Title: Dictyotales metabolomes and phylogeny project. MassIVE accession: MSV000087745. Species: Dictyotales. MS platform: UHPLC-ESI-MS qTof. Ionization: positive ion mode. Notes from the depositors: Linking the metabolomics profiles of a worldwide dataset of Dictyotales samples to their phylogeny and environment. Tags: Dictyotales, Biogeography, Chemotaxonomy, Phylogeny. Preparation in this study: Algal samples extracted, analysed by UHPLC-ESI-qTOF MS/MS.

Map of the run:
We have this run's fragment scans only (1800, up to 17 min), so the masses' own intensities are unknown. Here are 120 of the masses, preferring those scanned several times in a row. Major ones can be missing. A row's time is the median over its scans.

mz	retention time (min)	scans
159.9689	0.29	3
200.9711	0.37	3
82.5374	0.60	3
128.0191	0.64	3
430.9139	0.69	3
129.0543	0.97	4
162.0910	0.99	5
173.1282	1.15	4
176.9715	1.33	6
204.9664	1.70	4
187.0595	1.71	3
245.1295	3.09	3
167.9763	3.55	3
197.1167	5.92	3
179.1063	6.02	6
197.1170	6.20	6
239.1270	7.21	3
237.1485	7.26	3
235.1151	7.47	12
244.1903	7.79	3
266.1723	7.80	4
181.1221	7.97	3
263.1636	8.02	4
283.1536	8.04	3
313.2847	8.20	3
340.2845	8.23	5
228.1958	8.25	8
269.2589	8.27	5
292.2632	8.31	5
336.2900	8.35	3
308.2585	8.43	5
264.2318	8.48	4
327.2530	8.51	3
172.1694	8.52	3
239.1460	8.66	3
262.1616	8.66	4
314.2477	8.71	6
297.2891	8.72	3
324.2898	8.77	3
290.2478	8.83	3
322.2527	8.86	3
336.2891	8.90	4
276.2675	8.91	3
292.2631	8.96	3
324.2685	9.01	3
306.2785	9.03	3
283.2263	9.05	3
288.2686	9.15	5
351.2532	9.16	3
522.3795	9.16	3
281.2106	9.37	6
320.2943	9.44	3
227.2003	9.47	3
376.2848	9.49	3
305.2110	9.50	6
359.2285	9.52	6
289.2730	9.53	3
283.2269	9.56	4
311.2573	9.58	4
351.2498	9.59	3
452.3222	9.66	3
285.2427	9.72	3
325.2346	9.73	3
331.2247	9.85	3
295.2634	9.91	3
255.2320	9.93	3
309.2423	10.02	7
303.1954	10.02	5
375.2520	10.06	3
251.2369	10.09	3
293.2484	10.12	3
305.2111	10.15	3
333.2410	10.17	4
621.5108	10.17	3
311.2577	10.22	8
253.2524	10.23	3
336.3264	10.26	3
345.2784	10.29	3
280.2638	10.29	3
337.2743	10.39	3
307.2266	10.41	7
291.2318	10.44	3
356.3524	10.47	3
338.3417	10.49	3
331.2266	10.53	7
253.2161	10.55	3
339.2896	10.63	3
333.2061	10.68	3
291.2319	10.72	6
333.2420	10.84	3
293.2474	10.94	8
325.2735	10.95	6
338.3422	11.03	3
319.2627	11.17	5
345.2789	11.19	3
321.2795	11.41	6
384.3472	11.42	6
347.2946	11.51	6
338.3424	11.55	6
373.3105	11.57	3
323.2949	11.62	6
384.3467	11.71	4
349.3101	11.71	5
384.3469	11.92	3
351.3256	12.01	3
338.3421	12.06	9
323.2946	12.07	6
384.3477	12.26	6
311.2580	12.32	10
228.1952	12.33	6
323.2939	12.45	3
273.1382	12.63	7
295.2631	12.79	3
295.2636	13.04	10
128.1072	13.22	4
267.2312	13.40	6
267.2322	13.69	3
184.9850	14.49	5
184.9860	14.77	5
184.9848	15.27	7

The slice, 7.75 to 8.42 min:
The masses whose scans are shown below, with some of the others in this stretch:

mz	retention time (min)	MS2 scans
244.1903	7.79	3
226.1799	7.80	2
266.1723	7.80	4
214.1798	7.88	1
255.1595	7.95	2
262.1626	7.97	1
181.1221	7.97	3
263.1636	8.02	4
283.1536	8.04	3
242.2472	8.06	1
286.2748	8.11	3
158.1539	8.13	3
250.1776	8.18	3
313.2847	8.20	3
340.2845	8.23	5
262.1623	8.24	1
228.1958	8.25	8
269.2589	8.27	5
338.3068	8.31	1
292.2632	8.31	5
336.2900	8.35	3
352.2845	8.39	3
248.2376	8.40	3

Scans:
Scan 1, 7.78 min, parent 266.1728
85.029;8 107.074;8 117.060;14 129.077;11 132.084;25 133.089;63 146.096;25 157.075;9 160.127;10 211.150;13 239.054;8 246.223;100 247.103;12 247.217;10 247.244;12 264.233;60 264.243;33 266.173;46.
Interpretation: The ion is C13H25NNaO3+. This ion alone may not settle the call. Some main peaks are unassigned, so the spectrum may be mixed.

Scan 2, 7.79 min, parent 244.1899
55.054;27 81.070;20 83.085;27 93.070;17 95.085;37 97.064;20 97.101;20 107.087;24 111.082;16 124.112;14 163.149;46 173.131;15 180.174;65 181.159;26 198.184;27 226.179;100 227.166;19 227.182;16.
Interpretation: The ion is C13H26NO3+. Confidence 1.00. Likely class: Fatty Acyls.
Annotated peaks:
- 55.054 = C4H7+
- 81.070 = C6H9+
- 83.085 = C6H11+
- 93.070 = C7H9+
- 95.085 = C7H11+
- 97.064 = C6H9O+
- 97.101 = C7H13+
- 124.112 = C8H14N+
- 163.149 = C12H19+
- 180.174 = C12H22N+
- 181.159 = C12H21O+
- 198.184 = C12H24NO+
- 226.179 = C13H24NO2+

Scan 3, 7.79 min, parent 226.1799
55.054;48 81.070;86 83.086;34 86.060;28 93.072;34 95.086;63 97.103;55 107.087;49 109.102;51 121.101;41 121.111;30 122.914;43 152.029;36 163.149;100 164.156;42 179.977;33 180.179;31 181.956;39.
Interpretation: The ion is C13H24NO2+. Some main peaks are unassigned, so the spectrum may be mixed.

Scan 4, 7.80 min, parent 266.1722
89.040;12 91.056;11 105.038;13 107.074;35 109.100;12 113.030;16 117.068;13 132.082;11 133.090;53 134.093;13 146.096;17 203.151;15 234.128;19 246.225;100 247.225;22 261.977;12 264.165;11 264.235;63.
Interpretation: By mass alone: 109.100 C8H13+. Formula: undetermined. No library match.

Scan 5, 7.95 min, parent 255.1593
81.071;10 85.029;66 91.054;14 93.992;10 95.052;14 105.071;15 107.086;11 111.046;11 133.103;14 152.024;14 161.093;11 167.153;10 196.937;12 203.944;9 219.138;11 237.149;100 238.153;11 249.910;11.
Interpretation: The ion is C14H23O4+. Confidence 0.90.
Annotated peaks:
- 85.029 = C4H5O2+
- 91.054 = C7H7+
- 107.086 = C8H11+
- 219.138 = C14H19O2+
- 237.149 = C14H21O3+

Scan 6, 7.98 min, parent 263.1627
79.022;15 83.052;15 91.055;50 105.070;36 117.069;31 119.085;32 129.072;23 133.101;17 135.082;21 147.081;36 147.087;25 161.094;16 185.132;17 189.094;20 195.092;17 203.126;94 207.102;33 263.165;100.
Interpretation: Tentative composition C16H23O3+. A better scan would help confirm this. Some main peaks are unassigned, so the spectrum may be mixed.

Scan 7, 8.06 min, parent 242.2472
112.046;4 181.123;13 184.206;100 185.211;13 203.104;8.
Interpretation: Tentative composition C15H32NO+. Confidence 0.83.
Annotated peaks:
- 184.206 = C12H26N+

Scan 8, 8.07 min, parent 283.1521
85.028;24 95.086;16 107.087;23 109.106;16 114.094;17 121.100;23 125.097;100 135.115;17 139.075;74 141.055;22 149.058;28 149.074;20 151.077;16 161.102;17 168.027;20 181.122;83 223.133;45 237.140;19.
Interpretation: Tentative composition C15H23O5+. A better scan would help confirm this.

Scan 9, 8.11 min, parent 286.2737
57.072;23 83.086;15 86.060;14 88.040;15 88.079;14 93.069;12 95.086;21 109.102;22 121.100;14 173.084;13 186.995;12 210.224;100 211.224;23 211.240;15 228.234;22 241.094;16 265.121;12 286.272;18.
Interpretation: Ion C17H36NO2+, likely [M+H]+ of C17H35NO2; structure open.

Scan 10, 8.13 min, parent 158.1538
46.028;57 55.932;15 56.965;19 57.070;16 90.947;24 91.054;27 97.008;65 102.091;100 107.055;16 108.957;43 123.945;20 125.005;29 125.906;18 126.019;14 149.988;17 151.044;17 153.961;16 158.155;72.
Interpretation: The ion is C9H20NO+. Some main peaks are unassigned, so the spectrum may be mixed.

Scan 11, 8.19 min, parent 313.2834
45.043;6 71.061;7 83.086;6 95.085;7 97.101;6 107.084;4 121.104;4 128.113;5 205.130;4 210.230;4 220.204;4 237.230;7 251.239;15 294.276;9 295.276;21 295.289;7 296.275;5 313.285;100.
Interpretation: Tentative composition C18H37N2O2+. A better scan would help confirm this.

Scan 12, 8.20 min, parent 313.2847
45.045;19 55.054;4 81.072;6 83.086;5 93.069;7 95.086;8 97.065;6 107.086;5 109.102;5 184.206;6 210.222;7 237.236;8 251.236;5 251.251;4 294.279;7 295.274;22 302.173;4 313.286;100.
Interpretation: Tentative composition C18H37N2O2+. Confidence 0.81.
Annotated peaks:
- 55.054 = C4H7+
- 83.086 = C6H11+
- 95.086 = C7H11+
- 97.065 = C6H9O+
- 107.086 = C8H11+
- 109.102 = C8H13+
- 184.206 = C12H26N+
- 210.222 = C14H28N+
- 251.236 = C17H31O+
- 295.274 = C18H35N2O+
- 313.286 = precursor

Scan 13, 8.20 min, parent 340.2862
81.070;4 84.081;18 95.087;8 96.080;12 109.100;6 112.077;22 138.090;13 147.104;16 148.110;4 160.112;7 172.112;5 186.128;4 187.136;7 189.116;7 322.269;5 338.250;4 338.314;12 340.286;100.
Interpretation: Tentative composition C20H38NO3+.

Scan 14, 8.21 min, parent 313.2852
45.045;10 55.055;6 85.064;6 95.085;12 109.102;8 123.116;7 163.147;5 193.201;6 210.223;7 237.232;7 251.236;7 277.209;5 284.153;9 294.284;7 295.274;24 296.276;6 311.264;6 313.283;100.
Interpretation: Tentative composition C18H37N2O2+. Confidence 0.54.
Annotated peaks:
- 55.055 = C4H7+
- 85.064 = C5H9O+
- 95.085 = C7H11+
- 109.102 = C8H13+
- 123.116 = C9H15+
- 237.232 = C15H29N2+
- 251.236 = C17H31O+
- 295.274 = C18H35N2O+
- 313.283 = precursor

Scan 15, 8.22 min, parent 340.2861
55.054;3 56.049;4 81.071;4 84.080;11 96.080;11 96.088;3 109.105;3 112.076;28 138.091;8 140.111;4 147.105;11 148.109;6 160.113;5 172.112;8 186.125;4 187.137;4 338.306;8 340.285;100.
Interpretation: Tentative composition C20H38NO3+. A better scan would help confirm this. Confidence 0.73.
Annotated peaks:
- 55.054 = C4H7+
- 56.049 = C3H6N+
- 81.071 = C6H9+
- 84.080 = C5H10N+
- 96.080 = C6H10N+
- 112.076 = C6H10NO+
- 138.091 = C8H12NO+
- 147.105 = C10H13N+•
- 160.113 = C11H14N+
- 172.112 = C12H14N+
- 340.285 = precursor

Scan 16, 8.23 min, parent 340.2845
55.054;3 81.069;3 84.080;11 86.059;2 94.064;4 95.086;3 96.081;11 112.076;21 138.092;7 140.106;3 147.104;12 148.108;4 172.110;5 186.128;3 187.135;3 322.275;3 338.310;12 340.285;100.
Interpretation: Tentative composition C20H38NO3+. Confidence 0.56.
Annotated peaks:
- 55.054 = C4H7+
- 81.069 = C6H9+
- 84.080 = C5H10N+
- 94.064 = C6H8N+
- 95.086 = C7H11+
- 96.081 = C6H10N+
- 112.076 = C6H10NO+
- 138.092 = C8H12NO+
- 140.106 = C8H14NO+
- 147.104 = C10H13N+•
- 186.128 = C13H16N+
- 187.135 = C13H17N+•
- 322.275 = C20H36NO2+
- 340.285 = precursor

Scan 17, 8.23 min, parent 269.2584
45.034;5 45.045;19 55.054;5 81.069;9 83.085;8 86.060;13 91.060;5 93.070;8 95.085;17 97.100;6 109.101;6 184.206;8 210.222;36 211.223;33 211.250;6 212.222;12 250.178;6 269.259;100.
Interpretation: By mass alone: 109.101 C8H13+, 97.100 C7H13+, 95.085 C7H11+, 86.060 C4H8NO+, 83.085 C6H11+, 81.069 C6H9+, 55.054 C4H7+, 45.034 C2H5O+. Formula: undetermined. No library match.

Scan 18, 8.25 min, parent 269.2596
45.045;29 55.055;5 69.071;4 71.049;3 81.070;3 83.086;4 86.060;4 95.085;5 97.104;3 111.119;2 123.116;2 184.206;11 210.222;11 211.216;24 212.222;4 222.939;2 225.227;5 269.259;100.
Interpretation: By mass alone: 95.085 C7H11+, 86.060 C4H8NO+, 83.086 C6H11+, 81.070 C6H9+, 55.055 C4H7+. Formula candidates: C16H33N2O+ 0.13. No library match.

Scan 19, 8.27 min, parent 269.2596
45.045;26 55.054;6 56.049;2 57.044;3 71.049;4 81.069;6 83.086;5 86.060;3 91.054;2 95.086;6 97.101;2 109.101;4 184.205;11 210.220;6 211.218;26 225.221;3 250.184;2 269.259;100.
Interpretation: By mass alone: 109.101 C8H13+, 97.101 C7H13+, 95.086 C7H11+, 86.060 C4H8NO+, 83.086 C6H11+, 81.069 C6H9+, 57.044 C2H5N2+, 56.049 C3H6N+, 55.054 C4H7+. Formula candidates: C16H33N2O+ 0.19. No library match.

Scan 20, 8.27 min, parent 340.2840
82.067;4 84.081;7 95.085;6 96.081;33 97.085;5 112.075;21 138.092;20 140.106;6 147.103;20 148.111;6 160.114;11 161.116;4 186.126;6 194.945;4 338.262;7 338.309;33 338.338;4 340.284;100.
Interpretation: The ion is C20H38NO3+.

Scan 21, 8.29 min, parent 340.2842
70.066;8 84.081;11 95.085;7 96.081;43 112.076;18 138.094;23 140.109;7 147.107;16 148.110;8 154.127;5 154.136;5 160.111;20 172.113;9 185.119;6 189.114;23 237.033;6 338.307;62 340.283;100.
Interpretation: Tentative composition C20H38NO3+.

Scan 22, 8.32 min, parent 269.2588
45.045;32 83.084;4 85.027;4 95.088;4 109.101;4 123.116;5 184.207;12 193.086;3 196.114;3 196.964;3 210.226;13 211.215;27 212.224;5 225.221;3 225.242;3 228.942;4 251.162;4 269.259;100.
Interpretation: Tentative composition C16H33N2O+.

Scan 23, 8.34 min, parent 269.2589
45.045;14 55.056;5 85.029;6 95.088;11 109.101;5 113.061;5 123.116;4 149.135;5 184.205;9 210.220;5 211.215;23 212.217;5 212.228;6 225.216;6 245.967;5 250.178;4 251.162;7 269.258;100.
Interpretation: By mass alone: 123.116 C9H15+, 109.101 C8H13+. Formula: undetermined. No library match.

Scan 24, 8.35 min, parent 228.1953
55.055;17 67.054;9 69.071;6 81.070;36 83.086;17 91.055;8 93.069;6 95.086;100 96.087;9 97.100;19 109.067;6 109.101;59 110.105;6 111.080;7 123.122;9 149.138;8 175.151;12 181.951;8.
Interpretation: The ion is C13H26NO2+. Confidence 1.00.
Annotated peaks:
- 55.055 = C4H7+
- 67.054 = C5H7+
- 69.071 = C5H9+
- 81.070 = C6H9+
- 83.086 = C6H11+
- 91.055 = C7H7+
- 93.069 = C7H9+
- 95.086 = C7H11+
- 109.101 = C8H13+
- 111.080 = C7H11O+

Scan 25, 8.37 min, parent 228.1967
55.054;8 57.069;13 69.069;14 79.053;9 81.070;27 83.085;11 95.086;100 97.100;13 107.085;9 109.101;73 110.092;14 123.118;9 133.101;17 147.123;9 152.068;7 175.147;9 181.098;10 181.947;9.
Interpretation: The ion is C13H26NO2+. A better scan would help confirm this. Confidence 0.95.
Annotated peaks:
- 55.054 = C4H7+
- 57.069 = C4H9+
- 69.069 = C5H9+
- 79.053 = C6H7+
- 81.070 = C6H9+
- 83.085 = C6H11+
- 95.086 = C7H11+
- 107.085 = C8H11+
- 109.101 = C8H13+
- 133.101 = C10H13+

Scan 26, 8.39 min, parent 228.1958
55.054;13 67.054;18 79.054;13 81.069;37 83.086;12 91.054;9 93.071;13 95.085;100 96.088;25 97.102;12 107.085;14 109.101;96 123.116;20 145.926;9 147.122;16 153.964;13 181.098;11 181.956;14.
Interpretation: The ion is C13H26NO2+. Confidence 0.99.
Annotated peaks:
- 55.054 = C4H7+
- 67.054 = C5H7+
- 79.054 = C6H7+
- 81.069 = C6H9+
- 83.086 = C6H11+
- 91.054 = C7H7+
- 95.085 = C7H11+
- 97.102 = C7H13+
- 109.101 = C8H13+

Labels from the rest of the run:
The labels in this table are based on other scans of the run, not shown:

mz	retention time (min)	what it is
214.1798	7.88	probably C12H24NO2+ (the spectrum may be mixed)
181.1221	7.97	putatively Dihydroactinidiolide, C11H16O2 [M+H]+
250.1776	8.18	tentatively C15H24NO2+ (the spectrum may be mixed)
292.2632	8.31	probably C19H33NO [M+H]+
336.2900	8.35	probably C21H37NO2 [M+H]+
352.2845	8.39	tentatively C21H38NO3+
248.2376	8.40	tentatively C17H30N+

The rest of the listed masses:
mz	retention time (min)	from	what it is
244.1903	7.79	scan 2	C13H26NO3+
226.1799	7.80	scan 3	probably C13H24NO2+ (the spectrum may be mixed)
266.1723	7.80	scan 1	probably C13H25NNaO3+ (the spectrum may be mixed)
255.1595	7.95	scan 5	C14H23O4+
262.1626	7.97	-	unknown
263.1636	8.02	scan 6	tentatively C16H23O3+ (the spectrum may be mixed)
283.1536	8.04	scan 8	tentatively C15H23O5+
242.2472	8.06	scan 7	tentatively C15H32NO+
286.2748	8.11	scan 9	probably C17H35NO2 [M+H]+
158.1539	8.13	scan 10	probably C9H20NO+ (the spectrum may be mixed)
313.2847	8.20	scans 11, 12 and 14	tentatively C18H37N2O2+
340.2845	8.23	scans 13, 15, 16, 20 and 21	tentatively C20H38NO3+
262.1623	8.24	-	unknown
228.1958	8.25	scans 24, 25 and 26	C13H26NO2+
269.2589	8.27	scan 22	tentatively C16H33N2O+
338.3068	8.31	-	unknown